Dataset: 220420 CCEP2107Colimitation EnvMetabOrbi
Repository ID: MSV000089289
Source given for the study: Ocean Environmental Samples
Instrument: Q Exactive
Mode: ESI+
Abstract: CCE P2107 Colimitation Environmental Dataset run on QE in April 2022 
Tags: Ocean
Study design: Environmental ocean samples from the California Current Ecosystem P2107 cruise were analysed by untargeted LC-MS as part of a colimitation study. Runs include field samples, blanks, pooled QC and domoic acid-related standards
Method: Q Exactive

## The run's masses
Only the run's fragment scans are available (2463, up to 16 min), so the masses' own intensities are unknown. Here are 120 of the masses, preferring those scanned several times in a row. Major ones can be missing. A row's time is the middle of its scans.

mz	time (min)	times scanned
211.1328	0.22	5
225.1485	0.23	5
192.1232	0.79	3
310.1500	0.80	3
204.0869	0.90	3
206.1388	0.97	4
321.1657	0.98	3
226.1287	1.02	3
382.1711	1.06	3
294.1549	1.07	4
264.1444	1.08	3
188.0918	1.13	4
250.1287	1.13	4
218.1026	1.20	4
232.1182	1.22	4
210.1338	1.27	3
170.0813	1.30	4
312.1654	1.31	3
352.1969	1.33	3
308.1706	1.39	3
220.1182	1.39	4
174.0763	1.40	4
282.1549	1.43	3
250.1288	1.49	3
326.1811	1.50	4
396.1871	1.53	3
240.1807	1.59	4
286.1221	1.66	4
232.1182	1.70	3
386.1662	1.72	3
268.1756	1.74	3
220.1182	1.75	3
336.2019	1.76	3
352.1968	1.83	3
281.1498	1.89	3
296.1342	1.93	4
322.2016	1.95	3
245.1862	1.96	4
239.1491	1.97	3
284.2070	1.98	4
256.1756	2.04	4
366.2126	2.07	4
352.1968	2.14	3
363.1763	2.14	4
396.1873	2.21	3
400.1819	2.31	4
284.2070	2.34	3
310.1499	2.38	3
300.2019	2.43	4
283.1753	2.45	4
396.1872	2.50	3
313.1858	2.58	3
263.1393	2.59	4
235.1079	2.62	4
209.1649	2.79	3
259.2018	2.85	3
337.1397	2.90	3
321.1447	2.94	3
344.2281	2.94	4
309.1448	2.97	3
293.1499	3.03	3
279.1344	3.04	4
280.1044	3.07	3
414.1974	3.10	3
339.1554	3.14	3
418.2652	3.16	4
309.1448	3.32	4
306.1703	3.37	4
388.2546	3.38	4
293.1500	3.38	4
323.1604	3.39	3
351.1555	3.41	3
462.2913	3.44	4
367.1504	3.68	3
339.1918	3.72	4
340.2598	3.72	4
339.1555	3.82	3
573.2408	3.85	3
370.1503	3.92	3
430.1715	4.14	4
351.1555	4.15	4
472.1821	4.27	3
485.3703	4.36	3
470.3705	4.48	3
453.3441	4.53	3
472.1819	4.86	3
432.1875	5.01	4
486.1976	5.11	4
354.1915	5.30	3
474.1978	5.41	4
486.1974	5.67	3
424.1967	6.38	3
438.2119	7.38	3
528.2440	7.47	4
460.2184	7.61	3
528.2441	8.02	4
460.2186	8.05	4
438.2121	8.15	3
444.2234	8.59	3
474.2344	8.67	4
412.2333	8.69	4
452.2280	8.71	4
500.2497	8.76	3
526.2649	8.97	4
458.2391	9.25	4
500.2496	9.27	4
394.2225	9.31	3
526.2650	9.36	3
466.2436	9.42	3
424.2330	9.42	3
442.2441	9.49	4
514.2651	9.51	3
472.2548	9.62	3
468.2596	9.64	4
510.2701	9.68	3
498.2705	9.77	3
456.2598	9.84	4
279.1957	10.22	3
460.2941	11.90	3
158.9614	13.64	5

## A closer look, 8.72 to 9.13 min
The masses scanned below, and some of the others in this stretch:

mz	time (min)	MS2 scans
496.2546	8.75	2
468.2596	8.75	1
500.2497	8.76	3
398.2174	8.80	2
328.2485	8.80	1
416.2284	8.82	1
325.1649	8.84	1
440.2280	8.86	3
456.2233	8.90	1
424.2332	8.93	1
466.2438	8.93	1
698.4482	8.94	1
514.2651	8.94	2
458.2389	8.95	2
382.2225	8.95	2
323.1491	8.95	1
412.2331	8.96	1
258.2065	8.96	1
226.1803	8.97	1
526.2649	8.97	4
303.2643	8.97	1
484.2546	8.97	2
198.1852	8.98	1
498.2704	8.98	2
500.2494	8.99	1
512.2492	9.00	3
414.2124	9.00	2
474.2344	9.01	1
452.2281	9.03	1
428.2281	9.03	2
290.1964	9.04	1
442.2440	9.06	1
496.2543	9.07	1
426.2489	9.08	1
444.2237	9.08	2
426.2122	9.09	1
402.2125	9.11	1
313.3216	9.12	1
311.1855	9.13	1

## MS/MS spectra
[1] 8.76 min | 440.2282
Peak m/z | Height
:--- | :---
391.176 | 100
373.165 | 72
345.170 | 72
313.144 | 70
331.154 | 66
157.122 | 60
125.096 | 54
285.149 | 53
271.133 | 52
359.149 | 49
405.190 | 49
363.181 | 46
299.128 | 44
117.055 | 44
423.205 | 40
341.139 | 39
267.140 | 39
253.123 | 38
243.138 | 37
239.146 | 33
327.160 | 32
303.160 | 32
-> Likely formula C22H30O8 ([M+NH4]+, ion C22H34NO8+). Confidence 0.96.
Fragment ions: 391.176: C21H27O7+ | 373.165: C21H25O6+ | 363.181: C20H27O6+ (C2H7NO2 lost) | 359.149: C20H23O6+ | 345.170: C20H25O5+ | 341.139: C20H21O5+ | 331.154: C19H23O5+ | 327.160: C20H23O4+ | 313.144: C19H21O4+ | 303.160: C18H23O4+ | 243.138: C16H19O2+ | 157.122: C9H17O2+ | 125.096: C8H13O+ | 117.055: C5H9O3+

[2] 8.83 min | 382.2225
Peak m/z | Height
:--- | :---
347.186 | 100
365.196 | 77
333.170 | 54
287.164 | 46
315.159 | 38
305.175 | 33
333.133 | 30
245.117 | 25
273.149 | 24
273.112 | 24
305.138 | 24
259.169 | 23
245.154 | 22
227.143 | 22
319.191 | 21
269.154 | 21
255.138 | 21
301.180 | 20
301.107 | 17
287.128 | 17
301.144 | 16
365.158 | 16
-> Likely formula C20H28O6 ([M+NH4]+, ion C20H32NO6+). Confidence 0.95.
Fragment ions: 365.196: C20H29O6+ (NH3 lost) | 347.186: C20H27O5+ (H2O + NH3 lost) | 333.170: C19H25O5+ | 319.191: C19H27O4+ (CH5NO2 lost) | 315.159: C19H23O4+ | 305.175: C18H25O4+ (C2H7NO2 lost) | 305.138: C17H21O5+ | 301.180: C19H25O3+ | 301.144: C18H21O4+ | 287.164: C18H23O3+ | 287.128: C17H19O4+ | 273.149: C17H21O3+ | 269.154: C18H21O2+ | 259.169: C17H23O2+ | 255.138: C17H19O2+ | 245.154: C16H21O2+

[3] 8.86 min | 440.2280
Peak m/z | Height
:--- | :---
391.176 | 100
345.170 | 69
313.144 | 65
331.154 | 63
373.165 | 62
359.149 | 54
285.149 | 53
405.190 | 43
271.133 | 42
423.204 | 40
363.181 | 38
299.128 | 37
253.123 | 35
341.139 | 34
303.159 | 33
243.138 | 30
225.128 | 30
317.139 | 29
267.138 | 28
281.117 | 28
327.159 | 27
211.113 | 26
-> Likely formula C22H30O8 ([M+NH4]+, ion C22H34NO8+). Confidence 0.99.
Fragment ions: 391.176: C21H27O7+ | 373.165: C21H25O6+ | 363.181: C20H27O6+ (C2H7NO2 lost) | 359.149: C20H23O6+ | 345.170: C20H25O5+ | 341.139: C20H21O5+ | 331.154: C19H23O5+ | 327.159: C20H23O4+ | 313.144: C19H21O4+ | 303.159: C18H23O4+ | 243.138: C16H19O2+ | 225.128: C16H17O+ | 211.113: C15H15O+

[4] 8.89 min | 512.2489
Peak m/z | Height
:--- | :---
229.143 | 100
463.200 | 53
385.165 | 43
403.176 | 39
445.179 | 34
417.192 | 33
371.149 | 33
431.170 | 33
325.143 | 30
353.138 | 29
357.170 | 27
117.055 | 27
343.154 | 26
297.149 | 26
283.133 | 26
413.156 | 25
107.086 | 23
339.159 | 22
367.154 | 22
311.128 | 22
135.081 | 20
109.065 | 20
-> Likely formula C25H34O10 ([M+NH4]+, ion C25H38NO10+). Confidence 0.95.
Fragment ions: 431.170: C23H27O8+ | 417.192: C23H29O7+ | 403.176: C22H27O7+ | 385.165: C22H25O6+ | 367.154: C22H23O5+ | 229.143: C12H21O4+ | 135.081: C9H11O+ | 117.055: C5H9O3+ | 109.065: C7H9O+ | 107.086: C8H11+

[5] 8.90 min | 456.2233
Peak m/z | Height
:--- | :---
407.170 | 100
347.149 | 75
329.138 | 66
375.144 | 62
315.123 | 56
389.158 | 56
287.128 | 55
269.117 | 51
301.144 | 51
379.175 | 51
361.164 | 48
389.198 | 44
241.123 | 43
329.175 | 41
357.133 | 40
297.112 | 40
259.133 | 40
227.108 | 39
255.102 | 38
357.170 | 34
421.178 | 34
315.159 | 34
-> Likely formula C22H30O9 ([M+NH4]+, ion C22H34NO9+). Confidence 0.98.
Fragment ions: 407.170: C21H27O8+ | 379.175: C20H27O7+ (C2H7NO2 lost) | 375.144: C20H23O7+ | 361.164: C20H25O6+ | 357.170: C21H25O5+ | 357.133: C20H21O6+ | 347.149: C19H23O6+ | 329.175: C20H25O4+ | 329.138: C19H21O5+ | 315.159: C19H23O4+ | 259.133: C16H19O3+ | 241.123: C16H17O2+ | 227.108: C15H15O2+

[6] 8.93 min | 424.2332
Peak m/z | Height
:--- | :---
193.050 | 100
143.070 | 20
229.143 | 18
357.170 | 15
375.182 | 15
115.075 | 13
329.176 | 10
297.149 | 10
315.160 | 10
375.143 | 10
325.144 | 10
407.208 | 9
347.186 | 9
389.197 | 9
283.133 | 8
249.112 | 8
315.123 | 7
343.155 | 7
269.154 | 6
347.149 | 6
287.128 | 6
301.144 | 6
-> Likely formula C22H30O7 ([M+NH4]+, ion C22H34NO7+). Confidence 0.84.
Fragment ions: 407.208: C22H31O7+ (NH3 lost) | 389.197: C22H29O6+ (H2O + NH3 lost) | 375.182: C21H27O6+ | 357.170: C21H25O5+ | 347.186: C20H27O5+ (C2H7NO2 lost) | 347.149: C19H23O6+ | 343.155: C20H23O5+ | 329.176: C20H25O4+ | 325.144: C20H21O4+ | 315.160: C19H23O4+ | 297.149: C19H21O3+ | 249.112: C14H17O4+ | 229.143: C12H21O4+ | 193.050: C10H9O4+ | 143.070: C7H11O3+ | 115.075: C6H11O2+

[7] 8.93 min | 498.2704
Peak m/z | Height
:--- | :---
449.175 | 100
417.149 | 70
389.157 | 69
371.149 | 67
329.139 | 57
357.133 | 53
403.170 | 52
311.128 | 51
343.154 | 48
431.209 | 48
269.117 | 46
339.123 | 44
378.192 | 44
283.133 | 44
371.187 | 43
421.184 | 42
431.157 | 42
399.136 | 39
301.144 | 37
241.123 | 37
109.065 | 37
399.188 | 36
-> Tentative composition C25H40NO9+. This ion alone may not settle the call. Much of the strong signal is not assigned to this ion.

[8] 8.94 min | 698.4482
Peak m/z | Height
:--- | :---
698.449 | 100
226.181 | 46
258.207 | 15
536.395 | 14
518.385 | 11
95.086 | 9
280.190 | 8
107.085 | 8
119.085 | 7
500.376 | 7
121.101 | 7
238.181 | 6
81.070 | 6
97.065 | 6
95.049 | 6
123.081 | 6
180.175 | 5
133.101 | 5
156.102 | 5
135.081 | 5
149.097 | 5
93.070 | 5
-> Tentative composition C37H64NO11+. Confidence 0.60.
Ranked candidates for C37H60O11 [M+NH4]+: 13% CC(=O)OC(C1CC(C)C2C(O)(O1)C(O)C1(C)C3CCC4C(C)(C)C(OC5OCC(O)C(O)C5O)CCC45CC35CCC21C)C(C)(C)O | 87% none of these
Fragment ions: 698.449: precursor | 536.395: C31H54NO6+ | 518.385: C31H52NO5+ | 258.207: C14H28NO3+ | 238.181: C14H24NO2+ | 226.181: C13H24NO2+ | 180.175: C12H22N+ | 156.102: C8H14NO2+ | 149.097: C10H13O+ | 135.081: C9H11O+ | 133.101: C10H13+ | 123.081: C8H11O+ | 121.101: C9H13+ | 119.085: C9H11+ | 107.085: C8H11+ | 97.065: C6H9O+ | 95.086: C7H11+ | 95.049: C6H7O+ | 93.070: C7H9+ | 81.070: C6H9+

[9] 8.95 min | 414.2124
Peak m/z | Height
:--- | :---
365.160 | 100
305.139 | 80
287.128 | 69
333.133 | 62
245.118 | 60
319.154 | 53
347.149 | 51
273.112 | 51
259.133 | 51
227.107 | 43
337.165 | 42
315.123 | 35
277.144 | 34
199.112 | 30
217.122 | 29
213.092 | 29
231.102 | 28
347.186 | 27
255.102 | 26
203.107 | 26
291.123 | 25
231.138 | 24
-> Likely formula C20H28O8 ([M+NH4]+, ion C20H32NO8+). Confidence 0.98.
Fragment ions: 365.160: C19H25O7+ | 347.149: C19H23O6+ | 337.165: C18H25O6+ (C2H7NO2 lost) | 333.133: C18H21O6+ | 319.154: C18H23O5+ | 315.123: C18H19O5+ | 305.139: C17H21O5+ | 287.128: C17H19O4+ | 277.144: C16H21O4+ | 231.138: C15H19O2+ | 227.107: C15H15O2+ | 217.122: C14H17O2+ | 213.092: C14H13O2+ | 203.107: C13H15O2+ | 199.112: C14H15O+

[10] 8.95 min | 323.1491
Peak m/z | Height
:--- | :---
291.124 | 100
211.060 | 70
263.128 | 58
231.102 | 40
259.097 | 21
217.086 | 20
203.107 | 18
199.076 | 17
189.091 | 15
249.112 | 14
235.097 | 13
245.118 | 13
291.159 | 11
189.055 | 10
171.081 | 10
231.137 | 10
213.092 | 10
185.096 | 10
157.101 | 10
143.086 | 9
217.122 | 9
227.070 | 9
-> Likely formula C17H22O6 ([M+H]+, ion C17H23O6+). Confidence 0.70.
Fragment ions: 291.124: C16H19O5+ (CH4O lost) | 263.128: C15H19O4+ (C2H4O2 lost) | 259.097: C15H15O4+ | 249.112: C14H17O4+ (C3H6O2 lost) | 245.118: C15H17O3+ (C2H6O3 lost) | 235.097: C13H15O4+ (C4H8O2 lost) | 231.102: C14H15O3+ (C3H8O3 lost) | 227.070: C14H11O3+ | 217.122: C14H17O2+ | 217.086: C13H13O3+ | 213.092: C14H13O2+ | 211.060: C10H11O5+ | 203.107: C13H15O2+ | 189.091: C12H13O2+ | 189.055: C11H9O3+ | 185.096: C13H13O+ | 171.081: C12H11O+ | 157.101: C12H13+ | 143.086: C11H11+

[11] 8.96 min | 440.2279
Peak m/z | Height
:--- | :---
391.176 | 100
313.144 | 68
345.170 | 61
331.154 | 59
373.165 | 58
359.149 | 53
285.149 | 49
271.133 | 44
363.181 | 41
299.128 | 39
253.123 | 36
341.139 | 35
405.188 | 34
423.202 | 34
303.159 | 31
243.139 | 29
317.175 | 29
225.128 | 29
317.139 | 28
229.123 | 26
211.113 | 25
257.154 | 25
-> Likely formula C22H30O8 ([M+NH4]+, ion C22H34NO8+). Confidence 0.99.
Fragment ions: 423.202: C22H31O8+ (NH3 lost) | 391.176: C21H27O7+ | 373.165: C21H25O6+ | 363.181: C20H27O6+ (C2H7NO2 lost) | 359.149: C20H23O6+ | 345.170: C20H25O5+ | 341.139: C20H21O5+ | 331.154: C19H23O5+ | 317.175: C19H25O4+ | 313.144: C19H21O4+ | 303.159: C18H23O4+ | 257.154: C17H21O2+ | 243.139: C16H19O2+ | 229.123: C15H17O2+ | 225.128: C16H17O+ | 211.113: C15H15O+

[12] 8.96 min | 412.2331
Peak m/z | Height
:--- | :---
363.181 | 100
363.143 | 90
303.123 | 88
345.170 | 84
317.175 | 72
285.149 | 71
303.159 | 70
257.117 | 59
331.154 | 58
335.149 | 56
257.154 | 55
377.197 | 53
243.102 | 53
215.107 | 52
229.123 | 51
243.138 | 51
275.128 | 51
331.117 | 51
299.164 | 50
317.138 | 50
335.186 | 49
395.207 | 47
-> Likely formula C21H30O7 ([M+NH4]+, ion C21H34NO7+). Confidence 0.93.
Fragment ions: 395.207: C21H31O7+ (NH3 lost) | 377.197: C21H29O6+ (H2O + NH3 lost) | 363.181: C20H27O6+ | 345.170: C20H25O5+ | 335.186: C19H27O5+ (C2H7NO2 lost) | 335.149: C18H23O6+ | 331.154: C19H23O5+ | 317.175: C19H25O4+ | 317.138: C18H21O5+ | 303.159: C18H23O4+ | 299.164: C19H23O3+ | 285.149: C18H21O3+ | 215.107: C14H15O2+

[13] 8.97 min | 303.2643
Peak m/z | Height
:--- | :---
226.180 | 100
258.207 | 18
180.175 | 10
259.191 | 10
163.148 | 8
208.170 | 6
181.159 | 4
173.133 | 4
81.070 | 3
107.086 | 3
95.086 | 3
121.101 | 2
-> Tentative composition C16H35N2O3+. Confidence 0.60.
Fragment ions: 258.207: C14H28NO3+ (C2H7N lost) | 226.180: C13H24NO2+ | 208.170: C13H22NO+ | 163.148: C12H19+

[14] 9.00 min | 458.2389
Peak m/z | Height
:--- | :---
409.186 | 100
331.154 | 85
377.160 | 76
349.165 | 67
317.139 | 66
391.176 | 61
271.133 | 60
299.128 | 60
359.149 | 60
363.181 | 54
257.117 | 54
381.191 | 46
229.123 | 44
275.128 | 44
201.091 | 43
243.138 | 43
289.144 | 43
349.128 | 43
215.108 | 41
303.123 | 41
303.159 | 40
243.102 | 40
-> Likely formula C22H32O9 ([M+NH4]+, ion C22H36NO9+). Confidence 0.90.
Fragment ions: 409.186: C21H29O8+ | 391.176: C21H27O7+ | 381.191: C20H29O7+ (C2H7NO2 lost) | 377.160: C20H25O7+ | 363.181: C20H27O6+ | 359.149: C20H23O6+ | 349.165: C19H25O6+ | 331.154: C19H23O5+ | 243.138: C16H19O2+ | 243.102: C15H15O3+ | 229.123: C15H17O2+ | 215.108: C14H15O2+ | 201.091: C13H13O2+

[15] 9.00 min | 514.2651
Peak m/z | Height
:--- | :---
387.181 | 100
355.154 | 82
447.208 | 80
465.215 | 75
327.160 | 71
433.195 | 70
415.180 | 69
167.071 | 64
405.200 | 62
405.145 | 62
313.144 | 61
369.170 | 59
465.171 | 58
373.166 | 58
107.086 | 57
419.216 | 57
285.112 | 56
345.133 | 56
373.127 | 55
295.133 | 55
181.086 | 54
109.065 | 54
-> Tentative composition C25H40NO10+. This scan alone may not settle the call.

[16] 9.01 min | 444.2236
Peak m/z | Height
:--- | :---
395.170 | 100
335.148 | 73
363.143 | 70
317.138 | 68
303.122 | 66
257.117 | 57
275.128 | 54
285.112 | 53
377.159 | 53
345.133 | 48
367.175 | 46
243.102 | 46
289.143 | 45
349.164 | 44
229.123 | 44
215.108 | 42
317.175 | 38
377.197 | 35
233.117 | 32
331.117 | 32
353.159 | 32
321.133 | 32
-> Likely formula C21H30O9 ([M+NH4]+, ion C21H34NO9+). Confidence 0.94.
Fragment ions: 395.170: C20H27O8+ | 377.159: C20H25O7+ | 367.175: C19H27O7+ (C2H7NO2 lost) | 363.143: C19H23O7+ | 353.159: C18H25O7+ (C3H9NO2 lost) | 349.164: C19H25O6+ | 345.133: C19H21O6+ | 335.148: C18H23O6+ | 317.175: C19H25O4+ | 317.138: C18H21O5+ | 243.102: C15H15O3+ | 233.117: C14H17O3+ | 229.123: C15H17O2+ | 215.108: C14H15O2+

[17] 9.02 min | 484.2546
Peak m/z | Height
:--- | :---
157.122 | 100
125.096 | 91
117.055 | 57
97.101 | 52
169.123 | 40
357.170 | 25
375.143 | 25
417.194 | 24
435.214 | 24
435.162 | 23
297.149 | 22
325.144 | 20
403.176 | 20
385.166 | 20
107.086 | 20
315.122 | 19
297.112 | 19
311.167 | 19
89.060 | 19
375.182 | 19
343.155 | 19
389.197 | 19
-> Likely formula C24H34O9 ([M+NH4]+, ion C24H38NO9+). Confidence 0.97.
Fragment ions: 403.176: C22H27O7+ | 389.197: C22H29O6+ | 375.182: C21H27O6+ | 357.170: C21H25O5+ | 169.123: C10H17O2+ | 157.122: C9H17O2+ | 125.096: C8H13O+ | 117.055: C5H9O3+ | 107.086: C8H11+ | 97.101: C7H13+ | 89.060: C4H9O2+

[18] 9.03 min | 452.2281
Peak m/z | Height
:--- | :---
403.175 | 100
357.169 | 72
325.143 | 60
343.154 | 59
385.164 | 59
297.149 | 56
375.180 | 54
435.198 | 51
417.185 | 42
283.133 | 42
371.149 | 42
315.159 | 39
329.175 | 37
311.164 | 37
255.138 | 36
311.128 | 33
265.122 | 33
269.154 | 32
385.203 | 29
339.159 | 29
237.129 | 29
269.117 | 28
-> Likely formula C23H30O8 ([M+NH4]+, ion C23H34NO8+). Confidence 0.99. Class: Prenol lipids.
Fragment ions: 403.175: C22H27O7+ | 385.164: C22H25O6+ | 375.180: C21H27O6+ (C2H7NO2 lost) | 371.149: C21H23O6+ | 357.169: C21H25O5+ | 343.154: C20H23O5+ | 339.159: C21H23O4+ | 329.175: C20H25O4+ | 325.143: C20H21O4+ | 315.159: C19H23O4+ | 311.164: C20H23O3+ | 269.154: C18H21O2+ | 255.138: C17H19O2+

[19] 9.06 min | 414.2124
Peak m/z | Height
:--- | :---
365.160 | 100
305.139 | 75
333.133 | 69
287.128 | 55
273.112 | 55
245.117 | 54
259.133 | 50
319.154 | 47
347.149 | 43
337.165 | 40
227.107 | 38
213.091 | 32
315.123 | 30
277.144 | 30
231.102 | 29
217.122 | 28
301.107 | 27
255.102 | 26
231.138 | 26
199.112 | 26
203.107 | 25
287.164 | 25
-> Likely formula C20H28O8 ([M+NH4]+, ion C20H32NO8+). Confidence 0.97.
Fragment ions: 365.160: C19H25O7+ | 347.149: C19H23O6+ | 337.165: C18H25O6+ (C2H7NO2 lost) | 333.133: C18H21O6+ | 319.154: C18H23O5+ | 315.123: C18H19O5+ | 305.139: C17H21O5+ | 301.107: C17H17O5+ | 287.164: C18H23O3+ | 287.128: C17H19O4+ | 277.144: C16H21O4+ | 231.138: C15H19O2+ | 227.107: C15H15O2+ | 217.122: C14H17O2+ | 213.091: C14H13O2+ | 203.107: C13H15O2+ | 199.112: C14H15O+

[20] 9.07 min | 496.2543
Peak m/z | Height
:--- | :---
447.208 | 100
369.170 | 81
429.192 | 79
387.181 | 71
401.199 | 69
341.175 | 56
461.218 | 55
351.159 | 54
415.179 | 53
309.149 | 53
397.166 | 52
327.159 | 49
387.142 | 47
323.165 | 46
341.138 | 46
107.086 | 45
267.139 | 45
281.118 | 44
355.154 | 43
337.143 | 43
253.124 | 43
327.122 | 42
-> Likely formula C25H34O9 ([M+NH4]+, ion C25H38NO9+).

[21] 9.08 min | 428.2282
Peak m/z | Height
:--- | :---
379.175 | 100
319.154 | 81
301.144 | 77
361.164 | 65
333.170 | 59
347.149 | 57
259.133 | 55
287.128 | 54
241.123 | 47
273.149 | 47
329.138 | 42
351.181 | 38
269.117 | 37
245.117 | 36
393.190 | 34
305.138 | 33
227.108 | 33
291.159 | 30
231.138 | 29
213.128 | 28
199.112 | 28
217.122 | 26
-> Likely formula C21H30O8 ([M+NH4]+, ion C21H34NO8+). Confidence 0.94.
Fragment ions: 393.190: C21H29O7+ (H2O + NH3 lost) | 379.175: C20H27O7+ | 361.164: C20H25O6+ | 351.181: C19H27O6+ (C2H7NO2 lost) | 347.149: C19H23O6+ | 333.170: C19H25O5+ | 329.138: C19H21O5+ | 319.154: C18H23O5+ | 301.144: C18H21O4+ | 291.159: C17H23O4+ | 231.138: C15H19O2+ | 227.108: C15H15O2+ | 217.122: C14H17O2+ | 213.128: C15H17O+ | 199.112: C14H15O+

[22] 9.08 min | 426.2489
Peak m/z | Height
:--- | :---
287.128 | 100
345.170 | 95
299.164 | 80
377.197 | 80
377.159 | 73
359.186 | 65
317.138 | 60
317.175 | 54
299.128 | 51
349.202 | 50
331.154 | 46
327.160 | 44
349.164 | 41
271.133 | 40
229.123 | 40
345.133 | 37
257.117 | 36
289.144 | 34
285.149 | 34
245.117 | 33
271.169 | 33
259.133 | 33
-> Likely formula C22H32O7 ([M+NH4]+, ion C22H36NO7+). Much of the strong signal is not assigned to this ion.

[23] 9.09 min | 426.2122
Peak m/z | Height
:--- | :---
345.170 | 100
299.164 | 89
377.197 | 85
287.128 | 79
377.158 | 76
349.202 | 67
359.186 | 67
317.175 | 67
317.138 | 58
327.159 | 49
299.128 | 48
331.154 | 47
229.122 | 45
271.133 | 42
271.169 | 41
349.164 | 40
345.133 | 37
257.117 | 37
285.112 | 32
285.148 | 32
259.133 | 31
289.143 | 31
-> Likely formula C21H28O8 ([M+NH4]+, ion C21H32NO8+). Confidence 0.90.
Fragment ions: 349.202: C20H29O5+ (CH3NO3 lost) | 349.164: C19H25O6+ (C2H7NO2 lost) | 345.170: C20H25O5+ | 345.133: C19H21O6+ | 331.154: C19H23O5+ | 327.159: C20H23O4+ | 317.175: C19H25O4+ | 317.138: C18H21O5+ | 299.164: C19H23O3+ | 299.128: C18H19O4+ | 289.143: C17H21O4+ | 285.148: C18H21O3+ | 271.169: C18H23O2+ | 259.133: C16H19O3+ | 229.122: C15H17O2+

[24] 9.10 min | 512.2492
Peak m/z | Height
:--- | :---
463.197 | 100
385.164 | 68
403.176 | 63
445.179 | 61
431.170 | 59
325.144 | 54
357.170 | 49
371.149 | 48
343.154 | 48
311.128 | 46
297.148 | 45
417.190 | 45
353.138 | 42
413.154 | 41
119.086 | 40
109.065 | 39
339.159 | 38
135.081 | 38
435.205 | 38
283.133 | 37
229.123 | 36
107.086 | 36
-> Likely formula C25H34O10 ([M+NH4]+, ion C25H38NO10+). Confidence 0.97.
Fragment ions: 463.197: C24H31O9+ | 431.170: C23H27O8+ | 403.176: C22H27O7+ | 385.164: C22H25O6+ | 229.123: C15H17O2+ | 135.081: C9H11O+ | 119.086: C9H11+ | 109.065: C7H9O+ | 107.086: C8H11+

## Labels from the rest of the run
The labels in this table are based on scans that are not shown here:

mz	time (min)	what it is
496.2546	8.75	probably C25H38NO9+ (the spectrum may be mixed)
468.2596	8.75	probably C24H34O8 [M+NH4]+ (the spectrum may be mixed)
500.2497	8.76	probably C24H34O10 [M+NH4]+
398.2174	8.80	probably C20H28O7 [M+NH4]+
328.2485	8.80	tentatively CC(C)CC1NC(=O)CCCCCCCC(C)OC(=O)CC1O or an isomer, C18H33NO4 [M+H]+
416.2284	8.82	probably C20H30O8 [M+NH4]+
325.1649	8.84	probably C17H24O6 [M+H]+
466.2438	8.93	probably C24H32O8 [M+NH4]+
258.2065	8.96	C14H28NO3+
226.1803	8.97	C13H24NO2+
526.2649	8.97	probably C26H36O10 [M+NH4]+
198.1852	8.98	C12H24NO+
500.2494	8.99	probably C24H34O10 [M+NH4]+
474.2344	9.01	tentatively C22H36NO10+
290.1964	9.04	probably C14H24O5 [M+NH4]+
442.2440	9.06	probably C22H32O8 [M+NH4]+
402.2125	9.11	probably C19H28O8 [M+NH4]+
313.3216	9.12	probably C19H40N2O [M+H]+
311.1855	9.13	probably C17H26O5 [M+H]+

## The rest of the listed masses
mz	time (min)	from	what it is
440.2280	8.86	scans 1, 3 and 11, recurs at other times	probably C22H30O8 [M+NH4]+ (perhaps background, or a peak's tail)
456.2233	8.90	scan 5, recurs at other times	probably C22H30O9 [M+NH4]+ (perhaps background, or a peak's tail)
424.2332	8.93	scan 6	probably C22H30O7 [M+NH4]+
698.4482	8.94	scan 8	tentatively C37H64NO11+
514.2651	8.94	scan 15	tentatively C25H40NO10+
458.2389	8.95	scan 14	probably C22H32O9 [M+NH4]+
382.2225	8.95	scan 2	probably C20H28O6 [M+NH4]+
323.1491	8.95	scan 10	probably C17H22O6 [M+H]+
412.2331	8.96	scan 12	probably C21H30O7 [M+NH4]+
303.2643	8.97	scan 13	tentatively C16H35N2O3+
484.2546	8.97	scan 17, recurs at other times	probably C24H34O9 [M+NH4]+ (perhaps background, or a peak's tail)
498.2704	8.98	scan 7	tentatively C25H40NO9+ (the spectrum may be mixed)
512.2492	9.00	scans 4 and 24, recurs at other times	probably C25H34O10 [M+NH4]+ (perhaps background, or a peak's tail)
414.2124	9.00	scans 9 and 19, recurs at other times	probably C20H28O8 [M+NH4]+ (perhaps background, or a peak's tail)
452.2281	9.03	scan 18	probably C23H30O8 [M+NH4]+
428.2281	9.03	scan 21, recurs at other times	probably C21H30O8 [M+NH4]+ (perhaps background, or a peak's tail)
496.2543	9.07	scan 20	probably C25H34O9 [M+NH4]+
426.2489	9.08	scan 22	probably C22H32O7 [M+NH4]+ (the spectrum may be mixed)
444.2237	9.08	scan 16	probably C21H30O9 [M+NH4]+
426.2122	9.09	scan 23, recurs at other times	probably C21H28O8 [M+NH4]+ (perhaps background, or a peak's tail)